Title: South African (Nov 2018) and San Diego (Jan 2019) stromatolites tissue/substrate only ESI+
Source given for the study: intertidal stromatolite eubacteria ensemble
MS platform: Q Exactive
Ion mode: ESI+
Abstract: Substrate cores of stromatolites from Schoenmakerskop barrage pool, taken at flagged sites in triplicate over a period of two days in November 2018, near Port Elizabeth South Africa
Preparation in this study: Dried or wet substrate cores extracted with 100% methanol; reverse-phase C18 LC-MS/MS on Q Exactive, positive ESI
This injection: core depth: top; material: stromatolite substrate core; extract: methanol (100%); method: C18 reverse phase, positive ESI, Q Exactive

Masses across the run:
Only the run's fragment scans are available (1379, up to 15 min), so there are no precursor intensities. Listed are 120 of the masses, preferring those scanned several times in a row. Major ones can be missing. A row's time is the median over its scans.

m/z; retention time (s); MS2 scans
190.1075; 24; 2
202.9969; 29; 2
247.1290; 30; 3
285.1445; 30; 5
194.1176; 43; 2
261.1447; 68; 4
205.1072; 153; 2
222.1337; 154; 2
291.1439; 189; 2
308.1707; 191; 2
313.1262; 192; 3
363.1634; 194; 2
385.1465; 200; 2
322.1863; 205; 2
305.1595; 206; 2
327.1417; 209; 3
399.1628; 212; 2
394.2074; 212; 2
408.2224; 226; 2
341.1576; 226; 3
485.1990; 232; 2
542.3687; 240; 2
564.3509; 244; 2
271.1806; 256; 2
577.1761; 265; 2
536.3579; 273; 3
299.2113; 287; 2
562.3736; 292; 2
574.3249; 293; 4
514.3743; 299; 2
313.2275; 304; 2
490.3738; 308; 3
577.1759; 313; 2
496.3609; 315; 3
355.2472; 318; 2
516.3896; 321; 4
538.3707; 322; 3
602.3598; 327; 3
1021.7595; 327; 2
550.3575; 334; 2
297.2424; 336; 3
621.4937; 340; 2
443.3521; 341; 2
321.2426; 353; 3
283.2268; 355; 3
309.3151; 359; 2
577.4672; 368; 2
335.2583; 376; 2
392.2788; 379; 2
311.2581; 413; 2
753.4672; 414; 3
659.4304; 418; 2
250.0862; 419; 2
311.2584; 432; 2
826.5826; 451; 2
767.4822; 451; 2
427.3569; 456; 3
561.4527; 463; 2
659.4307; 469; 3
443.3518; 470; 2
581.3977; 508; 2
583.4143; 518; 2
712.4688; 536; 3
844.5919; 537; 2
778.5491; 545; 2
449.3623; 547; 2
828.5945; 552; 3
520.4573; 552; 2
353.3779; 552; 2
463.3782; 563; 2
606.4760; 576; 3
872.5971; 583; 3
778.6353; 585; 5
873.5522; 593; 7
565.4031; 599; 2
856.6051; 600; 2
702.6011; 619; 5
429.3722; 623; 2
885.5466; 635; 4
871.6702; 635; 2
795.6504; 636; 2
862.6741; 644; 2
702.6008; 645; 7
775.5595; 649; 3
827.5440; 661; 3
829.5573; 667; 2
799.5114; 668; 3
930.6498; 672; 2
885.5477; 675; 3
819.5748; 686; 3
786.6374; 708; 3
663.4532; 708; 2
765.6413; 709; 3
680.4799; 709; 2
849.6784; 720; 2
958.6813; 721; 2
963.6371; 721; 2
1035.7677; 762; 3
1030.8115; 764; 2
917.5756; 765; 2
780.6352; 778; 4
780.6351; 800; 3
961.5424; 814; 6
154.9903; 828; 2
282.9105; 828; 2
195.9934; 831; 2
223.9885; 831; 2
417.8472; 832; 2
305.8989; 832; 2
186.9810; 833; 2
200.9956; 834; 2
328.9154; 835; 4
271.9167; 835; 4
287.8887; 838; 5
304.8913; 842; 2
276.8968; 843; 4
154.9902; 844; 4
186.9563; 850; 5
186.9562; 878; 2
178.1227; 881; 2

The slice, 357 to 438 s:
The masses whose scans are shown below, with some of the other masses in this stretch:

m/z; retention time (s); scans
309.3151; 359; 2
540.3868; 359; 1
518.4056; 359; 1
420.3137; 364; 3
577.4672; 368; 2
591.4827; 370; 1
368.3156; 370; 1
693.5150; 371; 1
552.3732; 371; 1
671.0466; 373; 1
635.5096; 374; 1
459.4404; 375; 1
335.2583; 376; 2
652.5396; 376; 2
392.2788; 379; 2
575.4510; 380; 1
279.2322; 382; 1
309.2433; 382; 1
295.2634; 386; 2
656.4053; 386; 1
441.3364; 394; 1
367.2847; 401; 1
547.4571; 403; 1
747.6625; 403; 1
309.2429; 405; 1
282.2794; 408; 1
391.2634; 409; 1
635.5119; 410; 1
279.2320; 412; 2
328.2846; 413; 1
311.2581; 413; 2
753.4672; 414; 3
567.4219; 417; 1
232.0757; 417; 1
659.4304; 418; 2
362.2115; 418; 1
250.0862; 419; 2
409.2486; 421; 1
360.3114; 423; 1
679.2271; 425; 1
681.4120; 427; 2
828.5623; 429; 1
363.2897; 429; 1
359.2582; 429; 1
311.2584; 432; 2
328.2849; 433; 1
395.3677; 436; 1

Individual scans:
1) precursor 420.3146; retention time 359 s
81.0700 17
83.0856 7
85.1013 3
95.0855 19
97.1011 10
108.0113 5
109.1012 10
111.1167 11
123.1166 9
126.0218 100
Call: Likely formula C22H45NO4S ([M+H]+, ion C22H46NO4S+). Confidence 0.97.
Annotated peaks:
- 81.0700 = C6H9+
- 83.0856 = C6H11+
- 95.0855 = C7H11+
- 97.1011 = C7H13+
- 108.0113 = C2H6NO2S+
- 109.1012 = C8H13+
- 111.1167 = C8H15+
- 123.1166 = C9H15+
- 126.0218 = C2H8NO3S+

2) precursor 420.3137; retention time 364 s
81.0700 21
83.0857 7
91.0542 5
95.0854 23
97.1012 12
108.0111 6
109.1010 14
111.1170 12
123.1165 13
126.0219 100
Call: Likely formula C22H45NO4S ([M+H]+, ion C22H46NO4S+). Confidence 0.94.
Annotated peaks:
- 81.0700 = C6H9+
- 83.0857 = C6H11+
- 91.0542 = C7H7+
- 95.0854 = C7H11+
- 97.1012 = C7H13+
- 108.0111 = C2H6NO2S+
- 109.1010 = C8H13+
- 111.1170 = C8H15+
- 123.1165 = C9H15+
- 126.0219 = C2H8NO3S+

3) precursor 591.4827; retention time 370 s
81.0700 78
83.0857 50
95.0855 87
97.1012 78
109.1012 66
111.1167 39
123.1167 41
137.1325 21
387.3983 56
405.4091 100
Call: Likely formula C33H66O8 ([M+H]+, ion C33H67O8+). Confidence 0.98. Likely class: Fatty Acyls.
Chance of each structure for C33H66O8 [M+H]+:
- 0.13 CC(O)CC(O)CCCCCCCCCCCCCCCCCCCCCC(O)CCOC1OCC(O)C(O)C1O (in silico)
- 0.87 other
Annotated peaks:
- 81.0700 = C6H9+
- 83.0857 = C6H11+
- 95.0855 = C7H11+
- 97.1012 = C7H13+
- 109.1012 = C8H13+
- 111.1167 = C8H15+
- 123.1167 = C9H15+
- 137.1325 = C10H17+

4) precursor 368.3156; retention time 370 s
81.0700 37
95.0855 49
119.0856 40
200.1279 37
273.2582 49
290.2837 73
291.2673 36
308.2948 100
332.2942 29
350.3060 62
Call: The ion is C22H42NO3+. Confidence 0.97.
Annotated peaks:
- 81.0700 = C6H9+
- 95.0855 = C7H11+
- 119.0856 = C9H11+
- 200.1279 = C10H18NO3+ (loss of C12H24)
- 273.2582 = C20H33+
- 290.2837 = C20H36N+ (loss of C2H6O3)
- 291.2673 = C20H35O+ (loss of C2H7NO2)
- 308.2948 = C20H38NO+ (loss of C2H4O2)
- 332.2942 = C22H38NO+ (loss of 2 H2O)
- 350.3060 = C22H40NO2+ (loss of H2O)

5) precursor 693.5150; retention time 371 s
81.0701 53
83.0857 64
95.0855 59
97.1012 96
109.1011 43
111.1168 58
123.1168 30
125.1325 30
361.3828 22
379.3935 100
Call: Tentative composition C37H73O11+. Confidence 0.51.
Annotated peaks:
- 81.0701 = C6H9+
- 83.0857 = C6H11+
- 95.0855 = C7H11+
- 97.1012 = C7H13+
- 109.1011 = C8H13+
- 111.1168 = C8H15+
- 123.1168 = C9H15+
- 125.1325 = C9H17+
- 361.3828 = C26H49+
- 379.3935 = C26H51O+

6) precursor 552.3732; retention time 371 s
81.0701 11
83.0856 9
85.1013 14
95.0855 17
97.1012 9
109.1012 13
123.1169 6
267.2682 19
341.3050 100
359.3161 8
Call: Likely formula C27H50O10 ([M+NH4]+, ion C27H54NO10+). Confidence 0.99.
Chance of each structure for C27H50O10 [M+NH4]+:
- 0.15 CCCCCCCCCCCCCCCCCC(=O)OCC(O)COC1OC(C(=O)O)C(O)C(O)C1O (in silico)
- 0.09 CCCCCCCCCCCCCCCCCC(=O)OCC(CO)OC1OC(C(=O)O)C(O)C(O)C1O
- 0.76 other
Annotated peaks:
- 81.0701 = C6H9+
- 83.0856 = C6H11+
- 85.1013 = C6H13+
- 95.0855 = C7H11+
- 97.1012 = C7H13+
- 109.1012 = C8H13+
- 123.1169 = C9H15+
- 267.2682 = C18H35O+
- 341.3050 = C21H41O3+
- 359.3161 = C21H43O4+ (loss of C6H11NO6)

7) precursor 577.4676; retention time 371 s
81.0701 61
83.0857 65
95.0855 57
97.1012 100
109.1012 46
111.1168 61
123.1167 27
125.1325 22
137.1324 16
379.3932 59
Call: [M+H]+ of C32H64O8; probably CC(O)CCCCCCCCCCCCCCCCCCCCCC(O)CCOC1OC(CO)C(O)C(O)C1O or a near isomer. Confidence 0.77.
Annotated peaks:
- 81.0701 = C6H9+
- 83.0857 = C6H11+
- 95.0855 = C7H11+
- 97.1012 = C7H13+
- 109.1012 = C8H13+
- 111.1168 = C8H15+
- 123.1167 = C9H15+
- 125.1325 = C9H17+
- 137.1324 = C10H17+
- 379.3932 = C26H51O+ (loss of C6H14O7)

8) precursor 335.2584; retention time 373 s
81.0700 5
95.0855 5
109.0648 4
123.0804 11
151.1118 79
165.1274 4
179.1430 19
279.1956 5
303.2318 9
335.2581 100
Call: Likely formula C21H34O3 ([M+H]+, ion C21H35O3+). Confidence 0.81.
Chance of each structure for C21H34O3 [M+H]+:
- 0.16 CCCc1oc(C=CCCCCCCCCC(=O)OC)c(C)c1C (in silico)
- 0.03 COC(=O)CC(C)CCC1(C)C2=C(CCC1C)C(C)(C)C(=O)CC2
- 0.81 other
Annotated peaks:
- 81.0700 = C6H9+
- 95.0855 = C7H11+
- 109.0648 = C7H9O+
- 123.0804 = C8H11O+
- 151.1118 = C10H15O+ (loss of C11H20O2)
- 165.1274 = C11H17O+ (loss of C10H18O2)
- 179.1430 = C12H19O+ (loss of C9H16O2)
- 279.1956 = C17H27O3+ (loss of C4H8)
- 303.2318 = C20H31O2+ (loss of CH4O)
- 335.2581 = C21H35O3+ precursor

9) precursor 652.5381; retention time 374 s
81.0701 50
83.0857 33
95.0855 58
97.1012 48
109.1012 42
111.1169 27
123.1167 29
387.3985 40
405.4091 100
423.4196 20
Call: Tentative composition C44H71NNaO+. Confidence 0.69.
Annotated peaks:
- 81.0701 = C6H9+
- 83.0857 = C6H11+
- 95.0855 = C7H11+
- 97.1012 = C7H13+
- 109.1012 = C8H13+
- 111.1169 = C8H15+
- 123.1167 = C9H15+
- 387.3985 = C28H51+
- 405.4091 = C28H53O+

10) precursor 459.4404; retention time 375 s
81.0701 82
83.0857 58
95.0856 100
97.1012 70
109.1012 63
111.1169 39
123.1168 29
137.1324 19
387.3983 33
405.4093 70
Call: Tentatively octacosane-1,3,25,27-tetrol, CC(O)CC(O)CCCCCCCCCCCCCCCCCCCCCC(O)CCO or a related isomer (C28H58O4, [M+H]+). Confidence 0.51.
Chance of each structure for C28H58O4 [M+H]+:
- 0.26 octacosane-1,3,25,27-tetrol, CC(O)CC(O)CCCCCCCCCCCCCCCCCCCCCC(O)CCO
- 0.03 OCCCC(O)CCCCCCCCCCCCCCCCCCCCCC(O)CCO (in silico)
- 0.71 other
Annotated peaks:
- 81.0701 = C6H9+
- 83.0857 = C6H11+
- 95.0856 = C7H11+
- 97.1012 = C7H13+
- 109.1012 = C8H13+
- 111.1169 = C8H15+
- 123.1168 = C9H15+
- 137.1324 = C10H17+
- 387.3983 = C28H51+
- 405.4093 = C28H53O+ (loss of 3 H2O)

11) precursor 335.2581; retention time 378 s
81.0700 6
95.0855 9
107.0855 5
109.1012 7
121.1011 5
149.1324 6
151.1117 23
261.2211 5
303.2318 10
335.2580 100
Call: The ion is C21H35O3+. Confidence 1.00.
Annotated peaks:
- 81.0700 = C6H9+
- 95.0855 = C7H11+
- 107.0855 = C8H11+
- 109.1012 = C8H13+
- 121.1011 = C9H13+
- 149.1324 = C11H17+ (loss of C10H18O3)
- 151.1117 = C10H15O+ (loss of C11H20O2)
- 261.2211 = C18H29O+ (loss of C3H6O2)
- 303.2318 = C20H31O2+ (loss of CH4O)
- 335.2580 = C21H35O3+ precursor

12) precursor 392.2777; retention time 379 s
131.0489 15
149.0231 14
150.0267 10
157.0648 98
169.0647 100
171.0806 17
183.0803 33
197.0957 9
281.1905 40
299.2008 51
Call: Tentative composition C23H38NO4+. Confidence 0.63.
Annotated peaks:
- 131.0489 = C9H7O+
- 149.0231 = C8H5O3+
- 157.0648 = C11H9O+
- 169.0647 = C12H9O+
- 171.0806 = C12H11O+
- 183.0803 = C13H11O+
- 197.0957 = C14H13O+
- 281.1905 = C20H25O+
- 299.2008 = C20H27O2+

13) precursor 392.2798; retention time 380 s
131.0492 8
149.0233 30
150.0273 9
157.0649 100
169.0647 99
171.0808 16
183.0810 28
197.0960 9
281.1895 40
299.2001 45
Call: Tentative composition C23H38NO4+. Confidence 0.63.
Annotated peaks:
- 131.0492 = C9H7O+
- 149.0233 = C8H5O3+
- 157.0649 = C11H9O+
- 169.0647 = C12H9O+
- 171.0808 = C12H11O+
- 183.0810 = C13H11O+
- 197.0960 = C14H13O+
- 281.1895 = C20H25O+
- 299.2001 = C20H27O2+

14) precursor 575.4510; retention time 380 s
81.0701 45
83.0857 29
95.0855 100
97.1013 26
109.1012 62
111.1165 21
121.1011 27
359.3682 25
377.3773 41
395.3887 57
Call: Ranked ion formulas (unconfirmed): C32H63O8+, score 0.78. Top candidate: [M+H]+ of C32H62O8. If C32H63O8+: fragment formulas: 395.3887 C26H51O2+, 377.3773 C26H49O+, 121.1011 C9H13+, 111.1165 C8H15+, 109.1012 C8H13+, 97.1013 C7H13+, 95.0855 C7H11+, 83.0857 C6H11+, 81.0701 C6H9+. Neutral losses: C6H12O6 to 395.3887.

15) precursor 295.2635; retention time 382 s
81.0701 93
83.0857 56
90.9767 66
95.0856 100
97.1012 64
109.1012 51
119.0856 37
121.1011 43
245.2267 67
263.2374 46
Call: The ion is C19H35O2+. Confidence 1.00. Likely class: Fatty Acyls.
Annotated peaks:
- 81.0701 = C6H9+
- 83.0857 = C6H11+
- 95.0856 = C7H11+
- 97.1012 = C7H13+ (loss of C12H22O2)
- 109.1012 = C8H13+ (loss of C11H22O2)
- 119.0856 = C9H11+
- 121.1011 = C9H13+ (loss of C10H22O2)
- 245.2267 = C18H29+
- 263.2374 = C18H31O+ (loss of CH4O)

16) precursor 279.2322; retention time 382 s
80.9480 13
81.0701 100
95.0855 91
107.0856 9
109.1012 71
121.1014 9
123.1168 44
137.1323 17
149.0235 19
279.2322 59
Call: Probably FA 18:3, C18H30O2, as [M+H]+. Confidence 0.82.
Annotated peaks:
- 81.0701 = C6H9+ (loss of C12H22O2)
- 95.0855 = C7H11+ (loss of C11H20O2)
- 107.0856 = C8H11+ (loss of C10H20O2)
- 109.1012 = C8H13+ (loss of C10H18O2)
- 121.1014 = C9H13+ (loss of C9H18O2)
- 123.1168 = C9H15+ (loss of C9H16O2)
- 137.1323 = C10H17+ (loss of C8H14O2)
- 279.2322 = C18H31O2+ precursor

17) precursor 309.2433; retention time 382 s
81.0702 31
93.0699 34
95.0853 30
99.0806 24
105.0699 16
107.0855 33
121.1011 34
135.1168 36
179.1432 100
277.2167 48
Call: Probably FA 18:3;O methyl ester, C19H32O3, as [M+H]+. Confidence 0.72.
Annotated peaks:
- 81.0702 = C6H9+
- 93.0699 = C7H9+
- 95.0853 = C7H11+
- 99.0806 = C6H11O+
- 105.0699 = C8H9+
- 107.0855 = C8H11+
- 121.1011 = C9H13+ (loss of C10H20O3)
- 135.1168 = C10H15+ (loss of C9H18O3)
- 179.1432 = C12H19O+ (loss of C7H14O2)
- 277.2167 = C18H29O2+ (loss of CH4O)

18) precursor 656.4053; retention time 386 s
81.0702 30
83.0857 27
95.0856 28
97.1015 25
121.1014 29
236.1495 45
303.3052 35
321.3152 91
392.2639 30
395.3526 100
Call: Fragments with one fitting formula: 121.1014 C9H13+, 97.1015 C7H13+, 95.0856 C7H11+, 83.0857 C6H11+, 81.0702 C6H9+.

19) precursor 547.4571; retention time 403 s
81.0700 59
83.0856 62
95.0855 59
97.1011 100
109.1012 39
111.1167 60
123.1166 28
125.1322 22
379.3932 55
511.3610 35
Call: Tentative composition C31H63O7+. Confidence 0.64.
Annotated peaks:
- 81.0700 = C6H9+
- 83.0856 = C6H11+
- 95.0855 = C7H11+
- 97.1011 = C7H13+
- 109.1012 = C8H13+
- 111.1167 = C8H15+
- 123.1166 = C9H15+
- 125.1322 = C9H17+
- 379.3932 = C26H51O+ (loss of C5H12O6)

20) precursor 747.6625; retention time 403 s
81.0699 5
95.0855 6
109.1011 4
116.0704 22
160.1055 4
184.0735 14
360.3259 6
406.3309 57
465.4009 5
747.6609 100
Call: Ranked ion formulas (unconfirmed): C46H87N2O5+, score 0.31. Fragments with one fitting formula: 116.0704 C5H10NO2+, 109.1011 C8H13+, 95.0855 C7H11+, 81.0699 C6H9+.

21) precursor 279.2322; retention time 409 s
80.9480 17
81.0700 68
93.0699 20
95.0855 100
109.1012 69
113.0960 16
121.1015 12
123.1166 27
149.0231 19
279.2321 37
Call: The ion is C18H31O2+. Confidence 1.00.
Annotated peaks:
- 81.0700 = C6H9+ (loss of C12H22O2)
- 93.0699 = C7H9+ (loss of C11H22O2)
- 95.0855 = C7H11+ (loss of C11H20O2)
- 109.1012 = C8H13+ (loss of C10H18O2)
- 113.0960 = C7H13O+ (loss of C11H18O)
- 121.1015 = C9H13+ (loss of C9H18O2)
- 123.1166 = C9H15+ (loss of C9H16O2)
- 279.2321 = C18H31O2+ precursor

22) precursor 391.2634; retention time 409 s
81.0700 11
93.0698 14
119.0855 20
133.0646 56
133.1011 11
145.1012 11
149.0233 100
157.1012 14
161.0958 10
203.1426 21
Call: Tentative composition C27H35O2+. Confidence 0.61.
Chance of each structure for C27H34O2 [M+H]+:
- 0.21 CC(C=CC=O)=CC=CC=C(C)C=CC=C(C)C=CC1=C(C)C(=O)CCC1(C)C (in silico)
- 0.79 other
Annotated peaks:
- 81.0700 = C6H9+
- 93.0698 = C7H9+
- 119.0855 = C9H11+
- 133.0646 = C9H9O+
- 133.1011 = C10H13+
- 145.1012 = C11H13+
- 157.1012 = C12H13+
- 161.0958 = C11H13O+
- 203.1426 = C14H19O+ (loss of C13H16O)

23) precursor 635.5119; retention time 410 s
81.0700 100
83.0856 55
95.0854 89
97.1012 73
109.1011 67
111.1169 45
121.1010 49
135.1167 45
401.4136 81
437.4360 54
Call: Ranked ion formulas (unconfirmed): C34H72N2O6P+, score 0.12. Fragments with one fitting formula: 135.1167 C10H15+, 121.1010 C9H13+, 111.1169 C8H15+, 109.1011 C8H13+, 97.1012 C7H13+, 95.0854 C7H11+, 83.0856 C6H11+, 81.0700 C6H9+.

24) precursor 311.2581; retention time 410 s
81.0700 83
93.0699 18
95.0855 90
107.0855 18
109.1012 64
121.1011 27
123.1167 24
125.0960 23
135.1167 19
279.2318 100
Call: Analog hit: FA 18:2;O | [M+H]+ | delta +14.0157 | +CH2. Ion C19H35O3+, neutral C19H34O3. Reads as one more CH2 (methylated form or homolog). The link is tentative.
Annotated peaks:
- 81.0700 = C6H9+
- 93.0699 = C7H9+
- 95.0855 = C7H11+
- 107.0855 = C8H11+
- 109.1012 = C8H13+
- 121.1011 = C9H13+ (loss of C10H22O3)
- 123.1167 = C9H15+ (loss of C10H20O3)
- 125.0960 = C8H13O+ (loss of C11H22O2)
- 135.1167 = C10H15+ (loss of C9H20O3)
- 279.2318 = C18H31O2+ (loss of CH4O)

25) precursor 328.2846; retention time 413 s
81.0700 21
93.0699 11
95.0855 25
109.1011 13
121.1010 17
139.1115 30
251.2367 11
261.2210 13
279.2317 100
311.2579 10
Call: Appears at about the same time as scan 24, and the two masses fit one molecule, C19H34O3, as [M+H]+ there and [M+NH4]+ here. That would make the ion C19H38NO3+.
Annotated peaks:
- 81.0700 = C6H9+
- 93.0699 = C7H9+
- 95.0855 = C7H11+
- 109.1011 = C8H13+
- 121.1010 = C9H13+
- 139.1115 = C9H15O+ (loss of C10H23NO2)
- 251.2367 = C17H31O+ (loss of C2H7NO2)
- 261.2210 = C18H29O+
- 279.2317 = C18H31O2+
- 311.2579 = C19H35O3+ (loss of NH3)

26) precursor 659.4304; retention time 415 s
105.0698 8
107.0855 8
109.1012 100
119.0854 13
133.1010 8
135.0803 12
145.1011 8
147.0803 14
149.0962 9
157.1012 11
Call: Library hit: Fucoxanthin; C42H58O6; [M+H]+; CC(=O)OC1CC(C)(C)C(=C=CC(C)=CC=CC(C)=CC=CC=C(C)C=CC=C(C)C(=O)CC23OC2(C)CC(O)CC3(C)C)C(C)(O)C1.
Annotated peaks:
- 105.0698 = C8H9+
- 107.0855 = C8H11+
- 109.1012 = C8H13+
- 119.0854 = C9H11+
- 133.1010 = C10H13+
- 135.0803 = C9H11O+
- 145.1011 = C11H13+
- 147.0803 = C10H11O+
- 149.0962 = C10H13O+
- 157.1012 = C12H13+

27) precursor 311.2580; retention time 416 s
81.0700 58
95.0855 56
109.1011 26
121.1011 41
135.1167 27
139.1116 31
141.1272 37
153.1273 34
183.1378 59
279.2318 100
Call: Probably FA 18:2;O methyl ester, C19H34O3, as [M+H]+. Confidence 0.81.
Annotated peaks:
- 81.0700 = C6H9+
- 95.0855 = C7H11+
- 109.1011 = C8H13+
- 121.1011 = C9H13+ (loss of C10H22O3)
- 135.1167 = C10H15+ (loss of C9H20O3)
- 139.1116 = C9H15O+ (loss of C10H20O2)
- 141.1272 = C9H17O+ (loss of C10H18O2)
- 153.1273 = C10H17O+ (loss of C9H18O2)
- 183.1378 = C11H19O2+ (loss of C8H16O)
- 279.2318 = C18H31O2+ (loss of CH4O)

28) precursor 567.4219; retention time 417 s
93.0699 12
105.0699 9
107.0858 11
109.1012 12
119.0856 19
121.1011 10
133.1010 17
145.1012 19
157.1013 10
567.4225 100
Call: Tentative composition C40H55O2+. Confidence 0.76. Likely class: Prenol lipids.
Annotated peaks:
- 93.0699 = C7H9+
- 105.0699 = C8H9+
- 107.0858 = C8H11+
- 109.1012 = C8H13+
- 119.0856 = C9H11+
- 121.1011 = C9H13+
- 133.1010 = C10H13+
- 145.1012 = C11H13+
- 157.1013 = C12H13+
- 567.4225 = C40H55O2+ precursor

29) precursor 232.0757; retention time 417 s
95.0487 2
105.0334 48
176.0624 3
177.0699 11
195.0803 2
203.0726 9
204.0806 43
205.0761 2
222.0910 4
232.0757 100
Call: Likely 2-Cyano-3,3-diphenylacrylic acid, N#CC(C(=O)O)=C(c1ccccc1)c1ccccc1 (C16H11NO2, [M+H-H2O]+). Confidence 0.80.
Chance of each structure for C16H11NO2 [M+H-H2O]+:
- 0.80 2-Cyano-3,3-diphenylacrylic acid, N#CC(C(=O)O)=C(c1ccccc1)c1ccccc1
- 0.20 other
Annotated peaks:
- 105.0334 = C7H5O+ (loss of C9H5N)
- 177.0699 = C14H9+ (loss of C2HNO)
- 203.0726 = C15H9N+•
- 204.0806 = C15H10N+ (loss of CO)
- 232.0757 = C16H10NO+ precursor

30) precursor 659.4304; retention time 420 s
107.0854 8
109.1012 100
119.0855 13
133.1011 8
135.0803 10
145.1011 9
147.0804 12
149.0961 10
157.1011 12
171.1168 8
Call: [M+H]+ of Fucoxanthin (C42H58O6); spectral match. CC(=O)OC1CC(C)(C)C(=C=CC(C)=CC=CC(C)=CC=CC=C(C)C=CC=C(C)C(=O)CC23OC2(C)CC(O)CC3(C)C)C(C)(O)C1 No standard was run, so an isomer is possible.
Annotated peaks:
- 107.0854 = C8H11+
- 109.1012 = C8H13+
- 119.0855 = C9H11+
- 133.1011 = C10H13+
- 135.0803 = C9H11O+
- 145.1011 = C11H13+
- 147.0804 = C10H11O+
- 149.0961 = C10H13O+
- 157.1011 = C12H13+
- 171.1168 = C13H15+

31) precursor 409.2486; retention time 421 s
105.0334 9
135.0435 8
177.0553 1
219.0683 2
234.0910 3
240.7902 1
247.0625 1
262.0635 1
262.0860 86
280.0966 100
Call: Likely formula C25H29NO3 ([M+NH4]+, ion C25H33N2O3+). Confidence 0.89.
Chance of each structure for C25H29NO3 [M+NH4]+:
- 0.49 Ethylhexyl methoxycrylene, CCCCC(CC)COC(=O)C(C#N)=C(c1ccccc1)c1ccc(OC)cc1
- 0.17 octyl 2-cyano-3-(4-methoxyphenyl)-3-phenylprop-2-enoate, CCCCCCCCOC(=O)C(C#N)=C(c1ccccc1)c1ccc(OC)cc1
- 0.04 CCCCCC(CC)OC(=O)C(C#N)=C(c1ccccc1)c1ccc(OC)cc1
- 0.30 other
Annotated peaks:
- 105.0334 = C7H5O+
- 135.0435 = C8H7O2+
- 280.0966 = C17H14NO3+ (loss of C8H19N)

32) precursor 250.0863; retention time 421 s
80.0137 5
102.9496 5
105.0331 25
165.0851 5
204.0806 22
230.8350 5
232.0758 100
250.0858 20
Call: Appears at about the same time as scan 29, and together they fit one molecule, C16H11NO2, as [M+H-H2O]+ there and [M+H]+ here. The ion is then C16H12NO2+.
Annotated peaks:
- 80.0137 = C4H2NO+ (loss of C12H10O)
- 105.0331 = C7H5O+ (loss of C9H7NO)
- 204.0806 = C15H10N+ (loss of CH2O2)
- 232.0758 = C16H10NO+ (loss of H2O)
- 250.0858 = C16H12NO2+ precursor

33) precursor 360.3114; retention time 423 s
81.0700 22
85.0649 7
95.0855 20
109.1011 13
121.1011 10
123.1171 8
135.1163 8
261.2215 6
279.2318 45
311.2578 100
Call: Likely formula C20H38O4 ([M+NH4]+, ion C20H42NO4+). Confidence 0.99.
Annotated peaks:
- 81.0700 = C6H9+
- 85.0649 = C5H9O+
- 95.0855 = C7H11+
- 109.1011 = C8H13+
- 121.1011 = C9H13+
- 123.1171 = C9H15+
- 135.1163 = C10H15+
- 261.2215 = C18H29O+
- 279.2318 = C18H31O2+
- 311.2578 = C19H35O3+

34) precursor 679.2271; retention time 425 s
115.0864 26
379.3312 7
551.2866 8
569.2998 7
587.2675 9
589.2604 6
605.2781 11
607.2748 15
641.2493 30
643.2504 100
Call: Neutral losses: HCl to 643.2504. Fragments with one fitting formula: 115.0864 C5H11N2O+.

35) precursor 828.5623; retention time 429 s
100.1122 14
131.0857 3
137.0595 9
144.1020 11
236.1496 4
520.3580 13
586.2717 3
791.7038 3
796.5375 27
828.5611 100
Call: Neutral losses: CH4O to 796.5375. Fragments with one fitting formula: 144.1020 C7H14NO2+, 131.0857 C10H11+, 100.1122 C6H14N+.

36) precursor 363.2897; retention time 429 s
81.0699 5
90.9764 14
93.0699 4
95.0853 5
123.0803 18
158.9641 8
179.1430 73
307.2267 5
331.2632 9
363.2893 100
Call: Tentatively methyl 11-(3,4-dimethyl-5-pentylfuran-2-yl)undec-10-enoate, CCCCCc1oc(C=CCCCCCCCCC(=O)OC)c(C)c1C or a related isomer (C23H38O3, [M+H]+). Confidence 0.55. Likely class: Fatty Acyls.
Annotated peaks:
- 81.0699 = C6H9+
- 93.0699 = C7H9+
- 95.0853 = C7H11+
- 123.0803 = C8H11O+
- 179.1430 = C12H19O+ (loss of C11H20O2)
- 307.2267 = C19H31O3+ (loss of C4H8)
- 331.2632 = C22H35O2+ (loss of CH4O)
- 363.2893 = C23H39O3+ precursor

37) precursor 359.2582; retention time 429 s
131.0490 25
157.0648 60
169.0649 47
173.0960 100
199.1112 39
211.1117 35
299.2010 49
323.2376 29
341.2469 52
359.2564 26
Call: The ion is C23H35O3+. Confidence 0.97.
Annotated peaks:
- 131.0490 = C9H7O+
- 157.0648 = C11H9O+
- 169.0649 = C12H9O+
- 173.0960 = C12H13O+ (loss of C11H22O2)
- 199.1112 = C14H15O+ (loss of C9H20O2)
- 299.2010 = C20H27O2+ (loss of C3H8O)
- 323.2376 = C23H31O+ (loss of 2 H2O)
- 341.2469 = C23H33O2+ (loss of H2O)
- 359.2564 = C23H35O3+ precursor

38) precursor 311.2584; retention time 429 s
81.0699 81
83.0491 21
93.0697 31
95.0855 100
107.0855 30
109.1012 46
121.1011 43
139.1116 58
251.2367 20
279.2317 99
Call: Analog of FA 16:1 methyl ester; mass difference +42.0106, +C2H2O. Ion C19H35O3+, neutral C19H34O3. The link is tentative.
Annotated peaks:
- 81.0699 = C6H9+
- 83.0491 = C5H7O+
- 93.0697 = C7H9+
- 95.0855 = C7H11+
- 107.0855 = C8H11+
- 109.1012 = C8H13+
- 121.1011 = C9H13+ (loss of C10H22O3)
- 139.1116 = C9H15O+ (loss of C10H20O2)
- 279.2317 = C18H31O2+ (loss of CH4O)

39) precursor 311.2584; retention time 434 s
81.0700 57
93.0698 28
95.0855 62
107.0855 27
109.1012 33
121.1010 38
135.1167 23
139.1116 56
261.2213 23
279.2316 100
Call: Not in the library, but it fragments like FA 18:2;O offset by +14.0157 = +CH2. Likely C19H34O3, observed as [M+H]+. Probably one more CH2 (methylated form or homolog); the site is not known. The scaffold is a hypothesis.
Annotated peaks:
- 81.0700 = C6H9+
- 93.0698 = C7H9+
- 95.0855 = C7H11+
- 107.0855 = C8H11+
- 109.1012 = C8H13+
- 121.1010 = C9H13+ (loss of C10H22O3)
- 135.1167 = C10H15+ (loss of C9H20O3)
- 139.1116 = C9H15O+ (loss of C10H20O2)
- 261.2213 = C18H29O+
- 279.2316 = C18H31O2+ (loss of CH4O)

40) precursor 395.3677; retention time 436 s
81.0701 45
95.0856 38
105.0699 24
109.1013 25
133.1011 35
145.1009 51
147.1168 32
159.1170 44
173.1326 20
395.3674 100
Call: Likely formula C29H50O2 ([M+H-2H2O]+, ion C29H47+). Confidence 0.84. Likely class: Steroids and steroid derivatives.
Annotated peaks:
- 81.0701 = C6H9+
- 95.0856 = C7H11+
- 105.0699 = C8H9+
- 109.1013 = C8H13+
- 133.1011 = C10H13+
- 145.1009 = C11H13+
- 147.1168 = C11H15+
- 159.1170 = C12H15+
- 173.1326 = C13H17+
- 395.3674 = C29H47+ precursor

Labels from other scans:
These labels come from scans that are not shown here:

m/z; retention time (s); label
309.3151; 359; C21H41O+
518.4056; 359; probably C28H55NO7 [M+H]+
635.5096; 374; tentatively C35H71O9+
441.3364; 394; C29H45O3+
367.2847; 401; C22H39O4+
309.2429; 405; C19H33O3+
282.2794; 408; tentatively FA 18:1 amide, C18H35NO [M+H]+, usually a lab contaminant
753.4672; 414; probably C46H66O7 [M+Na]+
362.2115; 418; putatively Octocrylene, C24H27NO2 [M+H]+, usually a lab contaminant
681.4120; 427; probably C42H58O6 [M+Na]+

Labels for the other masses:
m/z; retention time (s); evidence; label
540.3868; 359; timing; probably [M+Na]+ of the molecule that gives 518.4056 (C28H55NO7)
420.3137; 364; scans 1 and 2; probably C22H45NO4S [M+H]+
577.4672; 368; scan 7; likely CC(O)CCCCCCCCCCCCCCCCCCCCCC(O)CCOC1OC(CO)C(O)C(O)C1O or an isomer, C32H64O8 [M+H]+
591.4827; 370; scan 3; probably C33H66O8 [M+H]+
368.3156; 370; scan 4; C22H42NO3+
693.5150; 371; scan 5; tentatively C37H73O11+
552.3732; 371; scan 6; probably C27H50O10 [M+NH4]+
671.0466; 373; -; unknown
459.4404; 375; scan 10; tentatively octacosane-1,3,25,27-tetrol or an isomer, C28H58O4 [M+H]+
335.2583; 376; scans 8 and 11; probably C21H34O3 [M+H]+
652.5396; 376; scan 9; tentatively C44H71NNaO+
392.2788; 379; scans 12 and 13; tentatively C23H38NO4+
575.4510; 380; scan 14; unknown
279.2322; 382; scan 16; likely FA 18:3, C18H30O2 [M+H]+
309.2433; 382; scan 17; likely FA 18:3;O methyl ester, C19H32O3 [M+H]+
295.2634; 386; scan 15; C19H35O2+
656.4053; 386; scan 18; unknown
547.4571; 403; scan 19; tentatively C31H63O7+
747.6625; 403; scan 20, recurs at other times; unknown (perhaps background, or a peak's tail)
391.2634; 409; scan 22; tentatively C27H35O2+
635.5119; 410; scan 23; unknown
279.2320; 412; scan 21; C18H31O2+
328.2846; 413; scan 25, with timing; probably [M+NH4]+ of the molecule that gives 311.2581 (likely FA 18:2;O methyl ester)
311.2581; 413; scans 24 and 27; likely FA 18:2;O methyl ester, C19H34O3 [M+H]+
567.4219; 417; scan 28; tentatively C40H55O2+
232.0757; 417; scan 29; likely 2-Cyano-3,3-diphenylacrylic acid, C16H11NO2 [M+H-H2O]+
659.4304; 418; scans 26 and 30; putatively Fucoxanthin, C42H58O6 [M+H]+
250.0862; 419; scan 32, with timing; probably [M+H]+ of the molecule that gives 232.0757 (likely 2-Cyano-3,3-diphenylacrylic acid)
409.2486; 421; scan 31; probably C25H29NO3 [M+NH4]+
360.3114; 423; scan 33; probably C20H38O4 [M+NH4]+
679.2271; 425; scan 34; unknown
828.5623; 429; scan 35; unknown
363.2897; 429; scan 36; tentatively methyl 11-(3,4-dimethyl-5-pentylfuran-2-yl)undec-10-enoate or an isomer, C23H38O3 [M+H]+
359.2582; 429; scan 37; C23H35O3+
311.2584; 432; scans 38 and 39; probably C19H34O3 [M+H]+
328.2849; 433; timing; probably [M+NH4]+ of the molecule that gives 311.2584 (C19H34O3)
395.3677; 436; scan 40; probably C29H50O2 [M+H-2H2O]+

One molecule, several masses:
- At 359 s, 2 masses probably come from one molecule, C28H55NO7: 518.4056 [M+H]+ and 540.3868 [M+Na]+.
- At 413 s, 2 masses probably come from one molecule, likely FA 18:2;O methyl ester (C19H34O3): 311.2581 [M+H]+ and 328.2846 [M+NH4]+.
- At 417 s, 2 masses probably come from one molecule, likely 2-Cyano-3,3-diphenylacrylic acid (C16H11NO2): 232.0757 [M+H-H2O]+ and 250.0862 [M+H]+.
- At 432 s, 2 masses probably come from one molecule, C19H34O3: 311.2584 [M+H]+ and 328.2849 [M+NH4]+.